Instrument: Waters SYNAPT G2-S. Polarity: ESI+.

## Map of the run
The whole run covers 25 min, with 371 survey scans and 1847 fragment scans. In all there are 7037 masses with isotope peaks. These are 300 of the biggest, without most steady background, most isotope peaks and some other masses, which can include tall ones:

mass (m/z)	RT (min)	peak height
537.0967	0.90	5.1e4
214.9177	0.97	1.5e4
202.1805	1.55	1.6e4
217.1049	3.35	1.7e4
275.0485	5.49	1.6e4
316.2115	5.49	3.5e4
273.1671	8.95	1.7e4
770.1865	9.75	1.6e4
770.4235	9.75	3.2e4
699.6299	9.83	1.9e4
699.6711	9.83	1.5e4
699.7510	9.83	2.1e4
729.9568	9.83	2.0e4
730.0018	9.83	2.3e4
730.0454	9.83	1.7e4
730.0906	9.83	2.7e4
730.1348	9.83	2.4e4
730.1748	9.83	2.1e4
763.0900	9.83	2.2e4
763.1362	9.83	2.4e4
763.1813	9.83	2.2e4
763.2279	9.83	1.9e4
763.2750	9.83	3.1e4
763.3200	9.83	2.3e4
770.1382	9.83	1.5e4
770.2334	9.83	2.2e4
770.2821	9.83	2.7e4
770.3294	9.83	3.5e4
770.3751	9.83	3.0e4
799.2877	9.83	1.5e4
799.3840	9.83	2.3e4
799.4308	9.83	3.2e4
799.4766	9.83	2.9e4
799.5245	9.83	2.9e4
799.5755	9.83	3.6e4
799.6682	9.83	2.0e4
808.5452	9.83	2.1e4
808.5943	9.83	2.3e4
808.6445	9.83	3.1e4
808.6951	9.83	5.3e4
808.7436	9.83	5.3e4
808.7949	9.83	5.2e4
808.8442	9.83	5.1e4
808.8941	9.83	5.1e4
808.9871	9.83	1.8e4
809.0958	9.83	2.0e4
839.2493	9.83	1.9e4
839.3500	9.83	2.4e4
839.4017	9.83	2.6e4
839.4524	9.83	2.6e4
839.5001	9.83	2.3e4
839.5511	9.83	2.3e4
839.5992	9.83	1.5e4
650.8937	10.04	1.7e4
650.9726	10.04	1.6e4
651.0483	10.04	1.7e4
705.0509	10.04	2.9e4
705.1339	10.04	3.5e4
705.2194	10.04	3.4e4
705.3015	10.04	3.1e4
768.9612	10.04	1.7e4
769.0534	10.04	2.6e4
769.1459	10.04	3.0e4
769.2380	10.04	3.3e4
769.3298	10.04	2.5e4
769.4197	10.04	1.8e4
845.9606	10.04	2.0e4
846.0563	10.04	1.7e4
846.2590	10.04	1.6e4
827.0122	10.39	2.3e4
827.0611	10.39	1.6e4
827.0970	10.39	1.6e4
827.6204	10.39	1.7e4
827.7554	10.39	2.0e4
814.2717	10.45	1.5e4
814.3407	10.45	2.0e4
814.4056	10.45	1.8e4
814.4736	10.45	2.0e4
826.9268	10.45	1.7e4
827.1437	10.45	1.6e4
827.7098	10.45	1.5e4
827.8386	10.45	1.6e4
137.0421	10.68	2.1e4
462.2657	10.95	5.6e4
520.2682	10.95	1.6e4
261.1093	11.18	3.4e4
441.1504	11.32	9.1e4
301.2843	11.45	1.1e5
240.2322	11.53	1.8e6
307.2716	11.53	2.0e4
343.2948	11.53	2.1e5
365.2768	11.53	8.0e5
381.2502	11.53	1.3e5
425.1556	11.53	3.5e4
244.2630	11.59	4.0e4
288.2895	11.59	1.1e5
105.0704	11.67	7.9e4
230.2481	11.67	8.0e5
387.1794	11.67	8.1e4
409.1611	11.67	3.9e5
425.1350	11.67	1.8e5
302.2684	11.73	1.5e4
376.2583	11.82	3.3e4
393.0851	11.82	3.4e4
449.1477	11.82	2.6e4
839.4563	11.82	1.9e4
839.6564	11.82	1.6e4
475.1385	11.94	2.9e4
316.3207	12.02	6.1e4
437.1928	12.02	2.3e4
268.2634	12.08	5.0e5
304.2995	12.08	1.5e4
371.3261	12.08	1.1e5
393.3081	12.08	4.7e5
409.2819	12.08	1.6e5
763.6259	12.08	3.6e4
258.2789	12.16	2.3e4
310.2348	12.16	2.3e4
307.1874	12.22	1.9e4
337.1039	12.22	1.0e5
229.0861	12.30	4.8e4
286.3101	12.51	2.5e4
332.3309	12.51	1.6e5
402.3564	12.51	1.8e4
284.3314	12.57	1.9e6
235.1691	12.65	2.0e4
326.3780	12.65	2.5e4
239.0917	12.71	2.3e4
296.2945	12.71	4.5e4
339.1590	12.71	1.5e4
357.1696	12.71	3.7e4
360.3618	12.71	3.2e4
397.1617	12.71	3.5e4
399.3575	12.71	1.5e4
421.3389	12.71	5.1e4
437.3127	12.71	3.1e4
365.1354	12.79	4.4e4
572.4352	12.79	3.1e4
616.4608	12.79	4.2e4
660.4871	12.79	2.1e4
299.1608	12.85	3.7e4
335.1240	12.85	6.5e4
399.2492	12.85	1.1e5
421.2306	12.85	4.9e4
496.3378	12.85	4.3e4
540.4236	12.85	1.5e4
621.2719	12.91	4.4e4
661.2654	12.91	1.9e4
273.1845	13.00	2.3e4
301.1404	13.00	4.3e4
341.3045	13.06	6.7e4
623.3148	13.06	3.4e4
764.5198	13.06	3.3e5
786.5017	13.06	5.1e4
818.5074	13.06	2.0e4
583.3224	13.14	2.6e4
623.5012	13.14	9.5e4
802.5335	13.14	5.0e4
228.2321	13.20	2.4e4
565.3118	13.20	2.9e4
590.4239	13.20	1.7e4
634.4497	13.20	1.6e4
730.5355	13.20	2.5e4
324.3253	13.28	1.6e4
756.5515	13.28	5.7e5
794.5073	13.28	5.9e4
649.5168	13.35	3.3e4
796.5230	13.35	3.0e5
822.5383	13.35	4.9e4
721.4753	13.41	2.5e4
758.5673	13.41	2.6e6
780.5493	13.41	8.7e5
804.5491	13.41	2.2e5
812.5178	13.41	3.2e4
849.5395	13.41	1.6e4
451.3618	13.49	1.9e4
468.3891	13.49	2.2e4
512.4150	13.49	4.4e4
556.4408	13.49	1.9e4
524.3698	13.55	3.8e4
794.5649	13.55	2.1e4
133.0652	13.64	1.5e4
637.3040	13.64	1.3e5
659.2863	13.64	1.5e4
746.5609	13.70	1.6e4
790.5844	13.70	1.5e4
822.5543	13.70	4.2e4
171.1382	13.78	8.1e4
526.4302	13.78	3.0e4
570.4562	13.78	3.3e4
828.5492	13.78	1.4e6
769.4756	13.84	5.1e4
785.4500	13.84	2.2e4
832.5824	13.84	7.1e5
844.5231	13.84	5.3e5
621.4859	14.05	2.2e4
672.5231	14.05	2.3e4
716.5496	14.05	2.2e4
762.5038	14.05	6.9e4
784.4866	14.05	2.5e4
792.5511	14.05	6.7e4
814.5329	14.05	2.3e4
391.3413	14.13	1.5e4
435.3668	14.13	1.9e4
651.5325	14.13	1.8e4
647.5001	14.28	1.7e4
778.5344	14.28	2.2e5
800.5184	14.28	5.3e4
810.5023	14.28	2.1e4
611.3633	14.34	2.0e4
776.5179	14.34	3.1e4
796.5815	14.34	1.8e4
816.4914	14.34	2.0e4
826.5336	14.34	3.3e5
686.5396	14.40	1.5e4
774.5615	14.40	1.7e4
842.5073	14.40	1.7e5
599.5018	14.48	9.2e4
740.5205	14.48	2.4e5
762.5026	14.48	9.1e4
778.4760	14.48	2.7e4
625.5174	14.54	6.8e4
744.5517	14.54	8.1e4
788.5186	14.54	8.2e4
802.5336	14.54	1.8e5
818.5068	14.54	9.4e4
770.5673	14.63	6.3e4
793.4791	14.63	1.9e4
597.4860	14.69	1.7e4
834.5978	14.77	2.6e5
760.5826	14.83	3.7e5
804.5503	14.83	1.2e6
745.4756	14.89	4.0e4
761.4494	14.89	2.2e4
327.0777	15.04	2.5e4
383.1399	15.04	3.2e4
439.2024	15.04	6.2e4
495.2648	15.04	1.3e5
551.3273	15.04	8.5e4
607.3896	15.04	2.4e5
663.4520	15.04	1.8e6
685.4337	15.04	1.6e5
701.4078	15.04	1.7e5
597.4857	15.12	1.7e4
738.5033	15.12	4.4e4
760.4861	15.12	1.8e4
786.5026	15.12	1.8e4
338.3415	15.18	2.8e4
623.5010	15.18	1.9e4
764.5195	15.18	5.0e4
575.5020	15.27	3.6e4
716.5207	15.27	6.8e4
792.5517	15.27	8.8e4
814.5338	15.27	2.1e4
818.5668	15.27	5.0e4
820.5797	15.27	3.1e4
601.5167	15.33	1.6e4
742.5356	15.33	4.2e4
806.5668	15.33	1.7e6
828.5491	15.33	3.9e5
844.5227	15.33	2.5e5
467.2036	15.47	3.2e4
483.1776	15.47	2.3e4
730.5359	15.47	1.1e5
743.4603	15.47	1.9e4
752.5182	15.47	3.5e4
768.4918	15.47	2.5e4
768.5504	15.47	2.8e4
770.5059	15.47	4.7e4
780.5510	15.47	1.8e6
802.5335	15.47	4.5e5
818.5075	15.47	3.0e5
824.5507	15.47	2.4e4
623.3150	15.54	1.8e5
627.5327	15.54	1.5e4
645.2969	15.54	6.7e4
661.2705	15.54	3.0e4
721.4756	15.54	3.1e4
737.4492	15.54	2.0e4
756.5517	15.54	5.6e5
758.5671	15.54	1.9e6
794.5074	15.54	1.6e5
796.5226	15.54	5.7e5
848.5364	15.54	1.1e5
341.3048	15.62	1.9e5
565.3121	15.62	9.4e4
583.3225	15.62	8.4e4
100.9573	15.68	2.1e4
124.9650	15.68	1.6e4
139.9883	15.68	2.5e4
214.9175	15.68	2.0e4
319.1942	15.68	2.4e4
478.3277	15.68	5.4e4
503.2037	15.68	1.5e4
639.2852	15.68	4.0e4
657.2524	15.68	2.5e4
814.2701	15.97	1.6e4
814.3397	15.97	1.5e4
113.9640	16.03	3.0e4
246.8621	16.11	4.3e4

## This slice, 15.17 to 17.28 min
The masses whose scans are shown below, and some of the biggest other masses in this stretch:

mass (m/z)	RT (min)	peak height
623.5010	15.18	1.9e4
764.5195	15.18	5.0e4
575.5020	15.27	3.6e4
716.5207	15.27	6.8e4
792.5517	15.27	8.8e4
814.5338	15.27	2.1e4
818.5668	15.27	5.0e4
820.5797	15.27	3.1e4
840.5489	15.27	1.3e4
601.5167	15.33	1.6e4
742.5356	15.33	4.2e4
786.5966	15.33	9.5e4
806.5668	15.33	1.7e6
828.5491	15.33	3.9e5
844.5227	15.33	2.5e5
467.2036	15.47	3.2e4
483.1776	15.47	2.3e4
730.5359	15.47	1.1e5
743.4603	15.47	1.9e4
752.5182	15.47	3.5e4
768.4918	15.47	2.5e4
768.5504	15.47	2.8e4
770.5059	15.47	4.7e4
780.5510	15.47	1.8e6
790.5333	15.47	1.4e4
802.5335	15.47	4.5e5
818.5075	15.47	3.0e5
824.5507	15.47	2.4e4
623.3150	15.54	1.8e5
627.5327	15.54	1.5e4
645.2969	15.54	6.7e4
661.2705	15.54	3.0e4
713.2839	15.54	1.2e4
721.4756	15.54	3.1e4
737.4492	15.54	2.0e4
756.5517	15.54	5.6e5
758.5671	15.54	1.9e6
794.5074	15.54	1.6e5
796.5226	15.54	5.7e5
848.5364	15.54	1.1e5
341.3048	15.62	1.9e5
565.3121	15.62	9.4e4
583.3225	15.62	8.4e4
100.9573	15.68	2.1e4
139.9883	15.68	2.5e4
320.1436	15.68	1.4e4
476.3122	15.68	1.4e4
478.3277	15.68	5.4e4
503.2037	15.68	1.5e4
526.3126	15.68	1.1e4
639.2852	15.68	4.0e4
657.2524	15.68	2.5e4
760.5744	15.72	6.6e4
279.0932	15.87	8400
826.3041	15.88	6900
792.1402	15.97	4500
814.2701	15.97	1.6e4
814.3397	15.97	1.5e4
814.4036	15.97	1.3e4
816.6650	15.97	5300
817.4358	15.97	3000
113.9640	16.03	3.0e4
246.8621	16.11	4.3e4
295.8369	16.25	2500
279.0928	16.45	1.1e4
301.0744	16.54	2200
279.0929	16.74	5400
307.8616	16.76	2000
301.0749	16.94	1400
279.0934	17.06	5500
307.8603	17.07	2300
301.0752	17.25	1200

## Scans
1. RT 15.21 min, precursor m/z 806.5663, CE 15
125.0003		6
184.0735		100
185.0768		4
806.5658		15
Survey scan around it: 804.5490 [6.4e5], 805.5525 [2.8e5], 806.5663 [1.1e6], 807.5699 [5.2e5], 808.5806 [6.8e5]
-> Likely formula C46H80NO8P ([M+H]+, ion C46H81NO8P+). Confidence 0.94.
Fragment ions:
125.0003 = C2H6O4P+
184.0735 = C5H15NO4P+
806.5658 = precursor

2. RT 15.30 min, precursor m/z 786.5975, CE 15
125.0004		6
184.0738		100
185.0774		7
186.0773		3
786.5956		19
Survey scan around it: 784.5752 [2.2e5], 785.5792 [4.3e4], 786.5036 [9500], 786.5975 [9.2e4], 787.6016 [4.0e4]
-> [M+H]+ of PC 36:2, C44H84NO8P (rule-based lipid annotation). Sum composition; the individual chains are not resolved.
Fragment ions:
125.0004 = C2H6O4P+
184.0738 = C5H15NO4P+
786.5956 = precursor

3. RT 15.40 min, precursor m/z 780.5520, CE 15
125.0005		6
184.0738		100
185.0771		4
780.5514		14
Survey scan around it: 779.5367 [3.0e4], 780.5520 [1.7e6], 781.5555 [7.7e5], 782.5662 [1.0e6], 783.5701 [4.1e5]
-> The ion is C42H80NNaO8P+. Confidence 0.95. Likely class: Glycerophospholipids. This ion alone may not settle the call.

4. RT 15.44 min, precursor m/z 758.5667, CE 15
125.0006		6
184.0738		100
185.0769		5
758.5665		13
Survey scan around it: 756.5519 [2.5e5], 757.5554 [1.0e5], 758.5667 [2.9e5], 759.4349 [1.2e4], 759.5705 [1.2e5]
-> Appears at about the same time as scan 3, and the two masses fit one molecule, C42H80NO8P, as [M+Na]+ there and [M+H]+ here. [M+H]+ of PC 34:2, C42H80NO8P. Confidence 0.97.
Fragment ions:
125.0006 = C2H6O4P+
184.0738 = C5H15NO4P+
758.5665 = precursor

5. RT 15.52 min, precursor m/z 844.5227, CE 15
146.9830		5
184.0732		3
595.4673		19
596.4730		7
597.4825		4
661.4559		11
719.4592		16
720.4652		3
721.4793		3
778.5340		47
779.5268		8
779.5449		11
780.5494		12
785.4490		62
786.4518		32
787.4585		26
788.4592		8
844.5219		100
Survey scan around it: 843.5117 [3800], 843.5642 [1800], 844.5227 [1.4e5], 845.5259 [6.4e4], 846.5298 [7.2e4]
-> This mass peaks at the same time as that of scan 1, and together they fit one molecule, C46H80NO8P, as [M+H]+ there and [M+K]+ here. Probably PC 38:6, C46H80NO8P, as [M+K]+. This ion alone may not settle the call. Confidence 0.88.
Fragment ions:
719.4592 = C43H69KO4P+
785.4490 = C43H71KO8P+
786.4518 = C42H70KNO8P+
787.4585 = C42H71KNO8P+•
844.5219 = precursor

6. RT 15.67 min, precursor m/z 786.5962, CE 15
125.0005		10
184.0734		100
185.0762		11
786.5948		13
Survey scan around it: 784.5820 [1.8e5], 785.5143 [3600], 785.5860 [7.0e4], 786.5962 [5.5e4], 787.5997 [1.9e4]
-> Fragments are those of a phosphatidylcholine. Mass fits PC 36:2, C44H84NO8P, as [M+H]+. Only the total of carbons and double bonds is known.
Fragment ions:
125.0005 = C2H6O4P+
184.0734 = C5H15NO4P+
786.5948 = precursor

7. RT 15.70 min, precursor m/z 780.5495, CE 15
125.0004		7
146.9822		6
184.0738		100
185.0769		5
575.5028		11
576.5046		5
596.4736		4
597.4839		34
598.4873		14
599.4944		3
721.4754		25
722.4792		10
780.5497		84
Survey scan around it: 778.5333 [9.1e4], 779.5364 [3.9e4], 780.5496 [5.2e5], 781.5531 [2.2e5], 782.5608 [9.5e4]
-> This mass peaks at the same time as that of scan 4, and the two masses fit one molecule, C42H80NO8P, as [M+H]+ there and [M+Na]+ here. The ion is then C42H80NNaO8P+.
Fragment ions:
146.9822 = C2H5NaO4P+
721.4754 = C39H71NaO8P+
780.5497 = precursor

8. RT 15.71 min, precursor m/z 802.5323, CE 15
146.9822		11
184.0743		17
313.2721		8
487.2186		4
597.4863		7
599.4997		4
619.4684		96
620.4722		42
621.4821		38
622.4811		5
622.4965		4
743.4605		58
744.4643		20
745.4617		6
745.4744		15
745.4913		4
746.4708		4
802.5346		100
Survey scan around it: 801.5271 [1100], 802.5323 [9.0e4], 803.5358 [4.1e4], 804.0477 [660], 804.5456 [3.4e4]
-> This mass peaks at the same time as that of scan 4, and the two masses fit one molecule, C42H80NO8P, as [M+H]+ there and [M+2Na-H]+ here. Going by this scan only: The ion is C44H78NNaO8P+. Confidence 0.94.
Fragment ions:
146.9822 = C2H5NaO4P+
743.4605 = C41H69NaO8P+
746.4708 = C40H70NNaO8P+
802.5346 = precursor

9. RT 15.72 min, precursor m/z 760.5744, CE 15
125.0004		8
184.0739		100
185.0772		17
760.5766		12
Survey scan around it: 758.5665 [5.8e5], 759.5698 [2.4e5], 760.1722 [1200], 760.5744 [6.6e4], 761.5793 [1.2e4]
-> A weak lead: PC 34:2, C42H80NO8P, [M+H]+. The selected precursor is its M+2 isotope peak. Confidence 0.50.

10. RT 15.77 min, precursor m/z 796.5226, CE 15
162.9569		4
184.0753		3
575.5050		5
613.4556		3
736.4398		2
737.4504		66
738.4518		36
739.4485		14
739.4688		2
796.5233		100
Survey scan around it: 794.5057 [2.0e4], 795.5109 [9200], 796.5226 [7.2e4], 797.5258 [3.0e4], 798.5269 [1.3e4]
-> This mass peaks at the same time as that of scan 4, and the two masses fit one molecule, C42H80NO8P, as [M+H]+ there and [M+K]+ here. A weak lead: PC 34:2, C42H80NO8P, [M+K]+. This ion alone may not settle the call. Confidence 0.58.
Fragment ions:
162.9569 = C2H5KO4P+
184.0753 = C12H10NO+
575.5050 = C37H67O4+
737.4504 = C39H71KO8P+
738.4518 = C38H70KNO8P+
796.5233 = precursor

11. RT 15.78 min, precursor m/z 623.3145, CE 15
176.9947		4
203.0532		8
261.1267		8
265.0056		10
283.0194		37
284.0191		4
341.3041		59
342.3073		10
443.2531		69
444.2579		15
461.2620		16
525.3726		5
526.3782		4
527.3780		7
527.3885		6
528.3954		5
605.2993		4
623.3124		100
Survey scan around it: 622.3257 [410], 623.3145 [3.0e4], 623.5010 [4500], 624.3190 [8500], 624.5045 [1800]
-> Neutral losses: C6H10O5 to 461.2620, C6H12O6 to 443.2531.

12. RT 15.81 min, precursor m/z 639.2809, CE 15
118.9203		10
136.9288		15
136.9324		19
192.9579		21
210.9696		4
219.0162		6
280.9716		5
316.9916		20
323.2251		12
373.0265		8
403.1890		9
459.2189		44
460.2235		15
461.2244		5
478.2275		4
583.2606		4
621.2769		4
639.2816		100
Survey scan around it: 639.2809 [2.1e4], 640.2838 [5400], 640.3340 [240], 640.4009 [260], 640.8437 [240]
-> Neutral losses: C6H12O6 to 459.2189.

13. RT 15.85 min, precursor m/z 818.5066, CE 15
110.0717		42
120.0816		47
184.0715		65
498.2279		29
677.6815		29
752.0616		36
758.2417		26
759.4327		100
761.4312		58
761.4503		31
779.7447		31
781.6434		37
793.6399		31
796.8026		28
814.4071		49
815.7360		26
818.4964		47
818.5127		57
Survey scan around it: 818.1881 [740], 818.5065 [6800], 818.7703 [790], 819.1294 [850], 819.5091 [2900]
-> Neutral losses: C3H9N to 759.4327. The spectrum may be mixed.

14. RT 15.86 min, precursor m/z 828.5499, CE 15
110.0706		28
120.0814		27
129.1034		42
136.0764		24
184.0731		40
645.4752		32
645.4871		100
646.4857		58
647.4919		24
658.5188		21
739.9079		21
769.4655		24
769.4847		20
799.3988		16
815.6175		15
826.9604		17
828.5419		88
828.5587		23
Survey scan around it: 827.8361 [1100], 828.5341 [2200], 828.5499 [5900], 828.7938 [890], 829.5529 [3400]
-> This mass peaks at the same time as that of scan 5, and the two masses fit one molecule, C46H80NO8P, as [M+K]+ there and [M+Na]+ here. Without that clue: Unassigned. The spectrum may be mixed.

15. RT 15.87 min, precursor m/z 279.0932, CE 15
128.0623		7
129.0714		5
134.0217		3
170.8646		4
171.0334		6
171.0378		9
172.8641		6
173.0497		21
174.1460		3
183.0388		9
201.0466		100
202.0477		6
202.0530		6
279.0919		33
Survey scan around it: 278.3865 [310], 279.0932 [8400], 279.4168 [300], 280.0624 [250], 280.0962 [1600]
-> [M+H]+ of C18H15OP; best candidate, uncertain: Triphenylphosphine oxide, O=P(c1ccccc1)(c1ccccc1)c1ccccc1. A better scan would help confirm this. Confidence 0.58.
Candidates for C18H15OP [M+H]+, with the chance of each:
58% Triphenylphosphine oxide, O=P(c1ccccc1)(c1ccccc1)c1ccccc1
42% none of these
Fragment ions:
201.0466 = C12H10OP+
279.0919 = precursor

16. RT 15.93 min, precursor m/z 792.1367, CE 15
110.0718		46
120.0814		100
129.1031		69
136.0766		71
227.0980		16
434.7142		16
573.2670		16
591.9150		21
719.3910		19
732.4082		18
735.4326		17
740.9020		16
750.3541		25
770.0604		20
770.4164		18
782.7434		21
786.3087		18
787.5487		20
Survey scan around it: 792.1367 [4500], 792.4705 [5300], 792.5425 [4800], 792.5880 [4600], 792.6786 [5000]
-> Not annotated. The spectrum may be mixed.

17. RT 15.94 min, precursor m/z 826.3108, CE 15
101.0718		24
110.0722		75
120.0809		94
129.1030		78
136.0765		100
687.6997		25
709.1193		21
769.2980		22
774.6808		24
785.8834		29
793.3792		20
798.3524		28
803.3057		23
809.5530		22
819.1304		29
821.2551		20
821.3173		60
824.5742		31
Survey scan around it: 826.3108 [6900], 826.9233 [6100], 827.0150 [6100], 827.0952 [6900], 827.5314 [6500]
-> No annotation. The spectrum may be mixed.

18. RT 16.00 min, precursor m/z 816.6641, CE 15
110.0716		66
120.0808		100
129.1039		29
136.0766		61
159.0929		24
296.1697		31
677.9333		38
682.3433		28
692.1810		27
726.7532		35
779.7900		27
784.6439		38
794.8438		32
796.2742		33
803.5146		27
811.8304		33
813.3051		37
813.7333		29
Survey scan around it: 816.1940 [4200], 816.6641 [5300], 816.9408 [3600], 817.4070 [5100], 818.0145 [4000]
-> Neutral losses: CH4O to 784.6439. The spectrum may be mixed.

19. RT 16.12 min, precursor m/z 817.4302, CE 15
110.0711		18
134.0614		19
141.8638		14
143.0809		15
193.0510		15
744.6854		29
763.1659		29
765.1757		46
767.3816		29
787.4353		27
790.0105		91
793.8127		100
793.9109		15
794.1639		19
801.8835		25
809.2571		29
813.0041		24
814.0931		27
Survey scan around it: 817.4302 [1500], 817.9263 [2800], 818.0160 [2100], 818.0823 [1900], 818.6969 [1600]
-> Unknown. The spectrum may be mixed.

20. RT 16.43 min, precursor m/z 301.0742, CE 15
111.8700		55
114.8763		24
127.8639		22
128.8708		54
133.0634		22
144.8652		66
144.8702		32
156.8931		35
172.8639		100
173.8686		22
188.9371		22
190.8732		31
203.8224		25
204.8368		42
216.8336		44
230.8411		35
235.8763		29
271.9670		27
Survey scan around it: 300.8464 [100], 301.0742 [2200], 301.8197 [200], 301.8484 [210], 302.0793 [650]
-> The ion is C18H15NaOP+. This ion alone may not settle the call. Some main peaks are unassigned, so the spectrum may be mixed.

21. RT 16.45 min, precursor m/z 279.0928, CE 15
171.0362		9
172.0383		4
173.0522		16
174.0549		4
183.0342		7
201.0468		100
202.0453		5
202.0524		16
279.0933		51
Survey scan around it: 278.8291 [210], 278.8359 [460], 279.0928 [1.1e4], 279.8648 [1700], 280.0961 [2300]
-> [M+H]+ of C18H15OP, probably Triphenylphosphine oxide, O=P(c1ccccc1)(c1ccccc1)c1ccccc1. A better scan would help confirm this. Confidence 0.78.
Candidates for C18H15OP [M+H]+, with the chance of each:
78% Triphenylphosphine oxide, O=P(c1ccccc1)(c1ccccc1)c1ccccc1
22% none of these
Fragment ions:
201.0468 = C12H10OP+
279.0933 = precursor

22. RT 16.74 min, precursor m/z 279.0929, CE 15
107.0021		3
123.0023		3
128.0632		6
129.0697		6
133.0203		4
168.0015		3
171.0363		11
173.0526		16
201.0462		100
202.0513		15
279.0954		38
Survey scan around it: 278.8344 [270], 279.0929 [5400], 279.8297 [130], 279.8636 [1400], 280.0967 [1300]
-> [M+H]+ of C18H15OP; best candidate, uncertain: Triphenylphosphine oxide, O=P(c1ccccc1)(c1ccccc1)c1ccccc1. Confidence 0.69.
Candidates for C18H15OP [M+H]+, with the chance of each:
69% Triphenylphosphine oxide, O=P(c1ccccc1)(c1ccccc1)c1ccccc1
31% none of these
Fragment ions:
201.0462 = C12H10OP+
279.0954 = precursor

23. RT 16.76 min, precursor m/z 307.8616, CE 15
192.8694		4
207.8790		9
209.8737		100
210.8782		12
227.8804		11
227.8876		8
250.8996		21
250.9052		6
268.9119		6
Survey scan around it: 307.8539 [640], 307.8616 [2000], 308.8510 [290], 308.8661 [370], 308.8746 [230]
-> Reads as inorganic or metal-containing ion. Confidence 0.80.

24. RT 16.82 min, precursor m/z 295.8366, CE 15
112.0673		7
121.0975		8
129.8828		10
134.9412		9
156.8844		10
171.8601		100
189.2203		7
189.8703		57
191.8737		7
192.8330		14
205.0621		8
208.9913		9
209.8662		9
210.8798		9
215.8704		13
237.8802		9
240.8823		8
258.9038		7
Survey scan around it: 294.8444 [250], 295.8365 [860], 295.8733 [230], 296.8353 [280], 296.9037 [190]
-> Unknown. The spectrum may be mixed.

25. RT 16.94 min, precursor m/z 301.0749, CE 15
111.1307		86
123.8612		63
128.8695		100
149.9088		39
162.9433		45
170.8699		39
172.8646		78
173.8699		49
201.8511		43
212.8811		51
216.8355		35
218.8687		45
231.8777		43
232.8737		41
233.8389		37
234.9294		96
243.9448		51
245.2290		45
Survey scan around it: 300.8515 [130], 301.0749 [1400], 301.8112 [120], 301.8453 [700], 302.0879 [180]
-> The ion is C18H15NaOP+. This ion alone may not settle the call. Some main peaks are unassigned, so the spectrum may be mixed.

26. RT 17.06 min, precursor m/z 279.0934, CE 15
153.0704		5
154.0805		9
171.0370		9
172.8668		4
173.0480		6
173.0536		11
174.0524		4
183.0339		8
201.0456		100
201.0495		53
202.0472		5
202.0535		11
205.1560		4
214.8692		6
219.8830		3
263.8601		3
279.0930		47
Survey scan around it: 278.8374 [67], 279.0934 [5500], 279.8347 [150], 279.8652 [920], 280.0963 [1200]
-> Likely formula C18H15OP ([M+H]+, ion C18H16OP+). A better scan would help confirm this. Confidence 0.93.
Candidates for C18H15OP [M+H]+, with the chance of each:
10% Triphenylphosphine oxide, O=P(c1ccccc1)(c1ccccc1)c1ccccc1
90% none of these
Fragment ions:
201.0456 = C12H10OP+
279.0930 = precursor

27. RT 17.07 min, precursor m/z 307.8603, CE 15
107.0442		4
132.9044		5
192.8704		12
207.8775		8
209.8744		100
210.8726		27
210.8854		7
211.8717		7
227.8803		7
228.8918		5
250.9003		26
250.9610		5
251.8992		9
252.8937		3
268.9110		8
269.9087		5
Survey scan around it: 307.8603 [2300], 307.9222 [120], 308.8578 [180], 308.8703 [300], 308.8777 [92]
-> Reads as inorganic or metal-containing ion. Confidence 0.80.

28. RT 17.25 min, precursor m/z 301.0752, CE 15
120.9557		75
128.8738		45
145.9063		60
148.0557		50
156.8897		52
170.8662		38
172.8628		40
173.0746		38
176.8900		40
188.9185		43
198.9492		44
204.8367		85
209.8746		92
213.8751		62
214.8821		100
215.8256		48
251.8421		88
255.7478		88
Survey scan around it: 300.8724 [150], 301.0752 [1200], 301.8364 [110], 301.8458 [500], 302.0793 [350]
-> The ion is C18H15NaOP+. This ion alone may not settle the call. Some main peaks are unassigned, so the spectrum may be mixed.

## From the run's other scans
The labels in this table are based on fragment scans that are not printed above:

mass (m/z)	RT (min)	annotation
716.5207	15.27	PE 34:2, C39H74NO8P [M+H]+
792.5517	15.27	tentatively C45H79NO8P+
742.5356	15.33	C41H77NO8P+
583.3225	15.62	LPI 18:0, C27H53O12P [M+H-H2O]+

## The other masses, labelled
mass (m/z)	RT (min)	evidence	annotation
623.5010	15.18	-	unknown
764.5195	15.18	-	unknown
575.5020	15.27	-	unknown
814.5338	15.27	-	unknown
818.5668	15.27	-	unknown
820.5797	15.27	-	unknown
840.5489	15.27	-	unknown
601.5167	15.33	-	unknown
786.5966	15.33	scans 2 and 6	PC 36:2, C44H84NO8P [M+H]+
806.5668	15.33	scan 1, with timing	probably [M+H]+ of the molecule that gives 844.5227 (likely PC 38:6)
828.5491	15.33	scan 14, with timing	probably [M+Na]+ of the molecule that gives 844.5227 (likely PC 38:6)
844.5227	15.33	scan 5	likely PC 38:6, C46H80NO8P [M+K]+
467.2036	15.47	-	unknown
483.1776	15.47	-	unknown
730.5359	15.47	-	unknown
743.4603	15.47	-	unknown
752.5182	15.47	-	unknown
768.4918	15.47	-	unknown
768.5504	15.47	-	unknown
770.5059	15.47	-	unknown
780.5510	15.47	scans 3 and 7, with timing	probably [M+Na]+ of the molecule that gives 758.5671 (PC 34:2)
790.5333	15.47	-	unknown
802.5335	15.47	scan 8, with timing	C44H78NNaO8P+, though it may just be [M+2Na-H]+ of the molecule that gives 758.5671 (PC 34:2)
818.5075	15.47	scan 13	unknown
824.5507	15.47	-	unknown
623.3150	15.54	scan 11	unknown
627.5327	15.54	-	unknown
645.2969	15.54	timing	probably [M+2Na-H]+ of the molecule that gives 583.3225 (LPI 18:0)
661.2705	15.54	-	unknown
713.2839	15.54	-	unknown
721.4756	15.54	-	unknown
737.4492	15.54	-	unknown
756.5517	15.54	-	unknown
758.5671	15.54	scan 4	PC 34:2, C42H80NO8P [M+H]+
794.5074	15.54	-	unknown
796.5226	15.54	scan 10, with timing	probably [M+K]+ of the molecule that gives 758.5671 (PC 34:2)
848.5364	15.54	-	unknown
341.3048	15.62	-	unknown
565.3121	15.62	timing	probably [M+H-2H2O]+ of the molecule that gives 583.3225 (LPI 18:0)
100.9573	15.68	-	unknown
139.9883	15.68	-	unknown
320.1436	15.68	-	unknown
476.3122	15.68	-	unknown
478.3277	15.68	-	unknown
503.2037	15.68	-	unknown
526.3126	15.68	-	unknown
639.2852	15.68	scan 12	unknown
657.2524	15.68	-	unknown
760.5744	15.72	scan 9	perhaps an isotope peak of C42H81NO8P+
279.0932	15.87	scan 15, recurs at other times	tentatively Triphenylphosphine oxide, C18H15OP [M+H]+, usually a lab contaminant (perhaps background, or a peak's tail)
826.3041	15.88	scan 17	unknown
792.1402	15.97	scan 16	unknown
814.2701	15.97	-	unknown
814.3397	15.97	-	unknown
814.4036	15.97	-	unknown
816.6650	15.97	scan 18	unknown
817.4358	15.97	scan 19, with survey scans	probably an isotope peak of 816.4512
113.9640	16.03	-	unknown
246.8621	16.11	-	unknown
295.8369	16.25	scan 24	unknown
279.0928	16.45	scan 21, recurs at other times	likely Triphenylphosphine oxide, C18H15OP [M+H]+, usually a lab contaminant (perhaps background, or a peak's tail)
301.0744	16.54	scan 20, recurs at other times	probably C18H15NaOP+ (the spectrum may be mixed) (perhaps background, or a peak's tail)
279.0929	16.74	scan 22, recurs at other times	tentatively Triphenylphosphine oxide, C18H15OP [M+H]+, usually a lab contaminant (perhaps background, or a peak's tail)
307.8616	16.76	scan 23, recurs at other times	probably an inorganic or metal-containing ion (perhaps background, or a peak's tail)
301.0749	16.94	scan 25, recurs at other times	probably C18H15NaOP+ (the spectrum may be mixed) (perhaps background, or a peak's tail)
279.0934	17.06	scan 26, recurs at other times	probably C18H15OP [M+H]+ (perhaps background, or a peak's tail)
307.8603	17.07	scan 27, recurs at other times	probably an inorganic or metal-containing ion (perhaps background, or a peak's tail)
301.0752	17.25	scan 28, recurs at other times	probably C18H15NaOP+ (the spectrum may be mixed) (perhaps background, or a peak's tail)

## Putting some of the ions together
- At 15.33 min, 3 masses probably come from one molecule, likely PC 38:6 (C46H80NO8P): 844.5227 [M+K]+, 806.5668 [M+H]+ and 828.5491 [M+Na]+.
- At 15.54 min, 3 masses probably come from one molecule, PC 34:2 (C42H80NO8P): 758.5671 [M+H]+, 780.5510 [M+Na]+ and 796.5226 [M+K]+.
- At 15.62 min, 3 masses probably come from one molecule, LPI 18:0 (C27H53O12P): 583.3225 [M+H-H2O]+, 565.3121 [M+H-2H2O]+ and 645.2969 [M+2Na-H]+.